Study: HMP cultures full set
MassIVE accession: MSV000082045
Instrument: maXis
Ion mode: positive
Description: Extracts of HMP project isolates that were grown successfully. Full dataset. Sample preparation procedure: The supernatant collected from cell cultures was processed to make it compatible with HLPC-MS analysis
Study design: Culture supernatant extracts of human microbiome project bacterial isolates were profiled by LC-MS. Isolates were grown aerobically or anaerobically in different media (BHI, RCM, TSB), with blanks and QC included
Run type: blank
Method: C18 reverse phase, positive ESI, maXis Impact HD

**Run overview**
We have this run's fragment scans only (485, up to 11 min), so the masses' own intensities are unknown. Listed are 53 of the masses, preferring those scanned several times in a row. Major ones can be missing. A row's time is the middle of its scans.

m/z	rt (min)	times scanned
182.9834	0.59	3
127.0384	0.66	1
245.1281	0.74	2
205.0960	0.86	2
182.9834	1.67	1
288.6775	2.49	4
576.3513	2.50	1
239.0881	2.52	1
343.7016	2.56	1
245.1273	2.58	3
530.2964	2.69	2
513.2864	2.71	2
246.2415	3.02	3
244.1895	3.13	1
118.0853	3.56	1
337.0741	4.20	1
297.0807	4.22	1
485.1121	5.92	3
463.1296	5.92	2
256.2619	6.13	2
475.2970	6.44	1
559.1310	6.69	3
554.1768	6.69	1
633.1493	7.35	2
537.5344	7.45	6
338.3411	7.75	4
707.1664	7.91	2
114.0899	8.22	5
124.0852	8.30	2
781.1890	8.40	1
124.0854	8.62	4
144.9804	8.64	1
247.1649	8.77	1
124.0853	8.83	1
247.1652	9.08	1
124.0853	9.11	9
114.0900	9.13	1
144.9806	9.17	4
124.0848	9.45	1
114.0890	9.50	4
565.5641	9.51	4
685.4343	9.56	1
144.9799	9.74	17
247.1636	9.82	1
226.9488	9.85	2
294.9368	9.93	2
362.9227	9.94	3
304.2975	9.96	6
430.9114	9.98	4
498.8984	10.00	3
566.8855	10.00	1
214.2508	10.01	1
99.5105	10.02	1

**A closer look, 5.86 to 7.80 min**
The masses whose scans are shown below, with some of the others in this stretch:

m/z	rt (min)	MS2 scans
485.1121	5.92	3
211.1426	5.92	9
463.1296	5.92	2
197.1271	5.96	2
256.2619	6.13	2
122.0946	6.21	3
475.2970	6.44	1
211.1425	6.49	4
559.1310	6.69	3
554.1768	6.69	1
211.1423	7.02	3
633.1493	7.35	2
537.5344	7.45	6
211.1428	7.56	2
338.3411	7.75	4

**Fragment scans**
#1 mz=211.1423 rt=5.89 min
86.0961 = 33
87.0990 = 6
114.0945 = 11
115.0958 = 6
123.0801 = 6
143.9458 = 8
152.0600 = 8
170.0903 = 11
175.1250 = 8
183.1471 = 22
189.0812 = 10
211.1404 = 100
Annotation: Neutral losses: CO to 183.1471. Low-mass fragments fit 86.0961 C5H12N+. Possible markers: 86.0961 (leucine or isoleucine immonium).

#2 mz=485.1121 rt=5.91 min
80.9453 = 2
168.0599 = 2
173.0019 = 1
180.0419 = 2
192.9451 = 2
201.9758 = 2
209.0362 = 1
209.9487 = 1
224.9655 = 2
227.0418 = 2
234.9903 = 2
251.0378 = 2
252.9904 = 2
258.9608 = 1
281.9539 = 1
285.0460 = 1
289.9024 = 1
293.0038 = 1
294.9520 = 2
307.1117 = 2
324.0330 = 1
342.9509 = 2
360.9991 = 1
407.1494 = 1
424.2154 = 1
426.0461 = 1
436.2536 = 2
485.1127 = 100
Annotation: Ion formula probably C23H21F3N2NaO3S+. Another ion of the same compound would help confirm this. Estimated probability 0.69.

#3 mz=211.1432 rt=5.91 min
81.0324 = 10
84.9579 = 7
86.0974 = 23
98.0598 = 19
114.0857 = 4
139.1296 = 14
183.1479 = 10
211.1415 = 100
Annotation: Neutral losses: CO to 183.1479. Low-mass fragments fit 86.0974 C5H12N+. Possible markers: 86.0974 (leucine or isoleucine immonium).

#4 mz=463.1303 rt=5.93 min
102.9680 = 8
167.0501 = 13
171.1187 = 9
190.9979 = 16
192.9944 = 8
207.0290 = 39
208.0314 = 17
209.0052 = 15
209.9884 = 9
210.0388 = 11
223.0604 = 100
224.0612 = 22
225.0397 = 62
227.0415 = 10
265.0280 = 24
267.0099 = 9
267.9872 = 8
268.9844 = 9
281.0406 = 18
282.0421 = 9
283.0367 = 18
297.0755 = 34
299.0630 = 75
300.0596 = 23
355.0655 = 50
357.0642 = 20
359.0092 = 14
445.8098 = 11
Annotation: Ion formula probably C23H22F3N2O3S+. Estimated probability 0.71.
Annotated peaks: 357.0642: C19H12F3N2S+ (C4H10O3 lost); 225.0397: C8H11F2O3S+; 223.0604: C9H13F2O2S+; 192.9944: C9H5O3S+

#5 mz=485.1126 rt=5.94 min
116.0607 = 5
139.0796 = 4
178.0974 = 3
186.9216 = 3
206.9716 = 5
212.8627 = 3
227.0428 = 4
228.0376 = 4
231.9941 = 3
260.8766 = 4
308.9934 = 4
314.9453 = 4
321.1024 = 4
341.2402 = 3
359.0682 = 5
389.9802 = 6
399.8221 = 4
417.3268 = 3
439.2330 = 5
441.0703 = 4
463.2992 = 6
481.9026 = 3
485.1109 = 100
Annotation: Ion formula probably C23H21F3N2NaO3S+. Another ion of the same compound would help confirm this. Estimated probability 0.69.
Annotated peaks: 485.1109: C23H21F3N2NaO3S+ precursor; 441.0703: C22H17F3NaO3S+ (CH4N2 lost); 178.0974: C11H14O2+•; 116.0607: C9H8+•

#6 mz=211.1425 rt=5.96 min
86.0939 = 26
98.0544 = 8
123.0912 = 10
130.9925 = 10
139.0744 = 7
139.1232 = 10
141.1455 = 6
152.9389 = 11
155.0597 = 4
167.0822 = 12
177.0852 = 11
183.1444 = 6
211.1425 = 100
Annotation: Ion formula C11H19N2O2+; adduct and structure open. A better scan would help confirm this.

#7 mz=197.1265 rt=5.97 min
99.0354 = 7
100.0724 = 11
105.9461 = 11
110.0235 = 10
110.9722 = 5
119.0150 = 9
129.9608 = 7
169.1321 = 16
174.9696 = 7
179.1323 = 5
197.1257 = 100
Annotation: Ion formula probably C8H18N2NaO2+. A better scan would help confirm this.

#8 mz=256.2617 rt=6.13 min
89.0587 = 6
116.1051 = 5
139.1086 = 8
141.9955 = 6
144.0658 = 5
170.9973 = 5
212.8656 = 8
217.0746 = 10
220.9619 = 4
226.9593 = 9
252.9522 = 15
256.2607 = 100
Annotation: Ion formula probably C16H34NO+. A better scan would help confirm this.

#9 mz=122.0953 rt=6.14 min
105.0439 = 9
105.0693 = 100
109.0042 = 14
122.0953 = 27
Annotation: Ion formula probably C8H12N+. A better scan would help confirm this. Estimated probability 0.83.
Annotated peaks: 122.0953: C8H12N+ precursor; 105.0693: C8H9+ (NH3 lost)

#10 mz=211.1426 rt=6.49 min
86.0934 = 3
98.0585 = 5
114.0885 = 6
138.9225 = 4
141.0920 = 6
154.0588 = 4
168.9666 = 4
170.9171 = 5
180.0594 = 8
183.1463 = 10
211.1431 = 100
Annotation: Ion formula probably C11H19N2O2+.

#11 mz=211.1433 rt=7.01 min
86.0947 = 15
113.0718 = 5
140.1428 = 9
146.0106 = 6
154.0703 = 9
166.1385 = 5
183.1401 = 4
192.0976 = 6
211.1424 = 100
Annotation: Ion formula probably C11H19N2O2+. A better scan would help confirm this.

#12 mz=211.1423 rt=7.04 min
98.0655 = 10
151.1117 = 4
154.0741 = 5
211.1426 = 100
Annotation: Ion formula probably C11H19N2O2+. A better scan would help confirm this.

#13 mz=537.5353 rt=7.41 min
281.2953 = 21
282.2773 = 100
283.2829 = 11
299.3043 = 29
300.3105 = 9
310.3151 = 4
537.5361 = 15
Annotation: [M+H]+ of C34H68N2O2; a weak lead is N-[2-(hexadecanoylamino)ethyl]hexadecanamide, CCCCCCCCCCCCCCCC(=O)NCCNC(=O)CCCCCCCCCCCCCCC or something close to it. Estimated probability 0.67.
Annotated peaks: 537.5361: C34H69N2O2+ precursor; 299.3043: C18H39N2O+; 282.2773: C18H36NO+; 281.2953: C18H37N2+

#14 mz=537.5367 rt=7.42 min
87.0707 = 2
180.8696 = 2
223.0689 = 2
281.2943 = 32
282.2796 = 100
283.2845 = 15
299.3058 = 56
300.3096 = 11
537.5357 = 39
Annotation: [M+H]+ of C34H68N2O2; a weak lead is N-[2-(hexadecanoylamino)ethyl]hexadecanamide, CCCCCCCCCCCCCCCC(=O)NCCNC(=O)CCCCCCCCCCCCCCC or something close to it. Estimated probability 0.67. Likely class: Fatty Acyls.
Annotated peaks: 537.5357: C34H69N2O2+ precursor; 299.3058: C18H39N2O+; 282.2796: C18H36NO+; 281.2943: C18H37N2+

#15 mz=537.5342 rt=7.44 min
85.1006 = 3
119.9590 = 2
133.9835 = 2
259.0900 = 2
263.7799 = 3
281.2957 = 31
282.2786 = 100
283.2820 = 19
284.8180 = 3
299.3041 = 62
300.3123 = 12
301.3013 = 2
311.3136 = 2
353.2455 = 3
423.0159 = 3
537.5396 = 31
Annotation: [M+H]+ of C34H68N2O2; a weak lead is N-[2-(hexadecanoylamino)ethyl]hexadecanamide, CCCCCCCCCCCCCCCC(=O)NCCNC(=O)CCCCCCCCCCCCCCC or something close to it. Estimated probability 0.67.
Annotated peaks: 537.5396: C34H69N2O2+ precursor; 299.3041: C18H39N2O+; 282.2786: C18H36NO+; 281.2957: C18H37N2+

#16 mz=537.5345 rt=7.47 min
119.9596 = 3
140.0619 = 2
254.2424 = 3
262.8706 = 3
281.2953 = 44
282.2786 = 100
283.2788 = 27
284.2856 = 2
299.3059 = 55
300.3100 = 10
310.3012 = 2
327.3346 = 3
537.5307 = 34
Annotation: [M+H]+ of C34H68N2O2; a weak lead is N-[2-(hexadecanoylamino)ethyl]hexadecanamide, CCCCCCCCCCCCCCCC(=O)NCCNC(=O)CCCCCCCCCCCCCCC or something close to it. Estimated probability 0.67. Likely class: Fatty Acyls.
Annotated peaks: 537.5307: C34H69N2O2+ precursor; 299.3059: C18H39N2O+; 282.2786: C18H36NO+; 281.2953: C18H37N2+

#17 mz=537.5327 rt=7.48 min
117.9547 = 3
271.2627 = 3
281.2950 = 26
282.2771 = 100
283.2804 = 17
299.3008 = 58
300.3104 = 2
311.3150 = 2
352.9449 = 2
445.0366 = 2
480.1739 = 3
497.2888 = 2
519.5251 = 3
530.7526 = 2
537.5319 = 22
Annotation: [M+H]+ of C34H68N2O2; a weak lead is N-[2-(hexadecanoylamino)ethyl]hexadecanamide, CCCCCCCCCCCCCCCC(=O)NCCNC(=O)CCCCCCCCCCCCCCC or something close to it. A better scan would help confirm this. Estimated probability 0.63.
Annotated peaks: 537.5319: C34H69N2O2+ precursor; 282.2771: C18H36NO+; 281.2950: C18H37N2+

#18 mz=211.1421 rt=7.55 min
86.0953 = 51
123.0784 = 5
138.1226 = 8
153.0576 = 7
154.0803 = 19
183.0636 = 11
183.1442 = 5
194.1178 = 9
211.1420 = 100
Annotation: Ion formula probably C9H20N2NaO2+. A better scan would help confirm this.

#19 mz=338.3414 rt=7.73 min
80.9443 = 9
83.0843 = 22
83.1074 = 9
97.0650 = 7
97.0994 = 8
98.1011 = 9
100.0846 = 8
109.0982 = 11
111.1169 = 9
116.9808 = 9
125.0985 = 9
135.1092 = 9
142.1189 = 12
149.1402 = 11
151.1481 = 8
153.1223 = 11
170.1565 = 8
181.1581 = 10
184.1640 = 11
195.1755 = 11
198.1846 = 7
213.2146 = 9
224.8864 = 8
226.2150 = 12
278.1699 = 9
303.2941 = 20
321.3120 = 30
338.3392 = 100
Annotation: Tentatively the lipid FA 22:1 amide (C22H43NO, [M+H]+).

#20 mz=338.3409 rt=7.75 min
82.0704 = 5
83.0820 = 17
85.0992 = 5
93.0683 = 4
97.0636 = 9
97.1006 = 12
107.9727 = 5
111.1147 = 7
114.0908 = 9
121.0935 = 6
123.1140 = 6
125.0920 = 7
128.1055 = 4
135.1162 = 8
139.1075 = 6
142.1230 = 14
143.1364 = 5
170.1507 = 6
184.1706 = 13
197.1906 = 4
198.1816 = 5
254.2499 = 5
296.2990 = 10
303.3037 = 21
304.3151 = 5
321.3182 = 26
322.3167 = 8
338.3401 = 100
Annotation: Ion formula C22H44NO+; adduct and structure open.

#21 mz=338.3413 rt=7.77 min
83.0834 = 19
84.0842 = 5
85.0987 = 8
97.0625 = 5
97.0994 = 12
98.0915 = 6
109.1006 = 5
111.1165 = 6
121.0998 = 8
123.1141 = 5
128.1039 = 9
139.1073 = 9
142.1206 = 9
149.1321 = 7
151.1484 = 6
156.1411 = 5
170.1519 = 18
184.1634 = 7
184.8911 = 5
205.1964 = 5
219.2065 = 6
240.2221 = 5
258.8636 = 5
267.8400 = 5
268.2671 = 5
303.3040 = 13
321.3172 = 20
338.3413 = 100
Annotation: Ion formula C22H44NO+; adduct and structure open. A better scan would help confirm this.

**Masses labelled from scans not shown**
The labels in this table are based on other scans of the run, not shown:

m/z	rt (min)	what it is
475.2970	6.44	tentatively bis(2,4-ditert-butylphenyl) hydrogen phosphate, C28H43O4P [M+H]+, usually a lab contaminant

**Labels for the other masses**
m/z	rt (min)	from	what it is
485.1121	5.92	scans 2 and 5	tentatively C23H21F3N2NaO3S+
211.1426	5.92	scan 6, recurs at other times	probably C11H19N2O2+ (perhaps background, or a peak's tail)
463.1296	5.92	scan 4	tentatively C23H22F3N2O3S+
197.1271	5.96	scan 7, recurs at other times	tentatively C8H18N2NaO2+ (perhaps background, or a peak's tail)
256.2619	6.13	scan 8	tentatively C16H34NO+
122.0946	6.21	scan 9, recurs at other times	tentatively C8H12N+ (perhaps background, or a peak's tail)
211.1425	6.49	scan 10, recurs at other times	tentatively C11H19N2O2+ (perhaps background, or a peak's tail)
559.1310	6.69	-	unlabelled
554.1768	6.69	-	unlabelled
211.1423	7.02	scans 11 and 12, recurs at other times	tentatively C11H19N2O2+ (perhaps background, or a peak's tail)
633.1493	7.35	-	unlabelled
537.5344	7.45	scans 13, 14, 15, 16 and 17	tentatively N-[2-(hexadecanoylamino)ethyl]hexadecanamide or an isomer, C34H68N2O2 [M+H]+, usually a lab contaminant
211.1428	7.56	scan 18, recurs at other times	tentatively C9H20N2NaO2+ (perhaps background, or a peak's tail)
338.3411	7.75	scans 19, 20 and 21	tentatively FA 22:1 amide, C22H43NO [M+H]+, usually a lab contaminant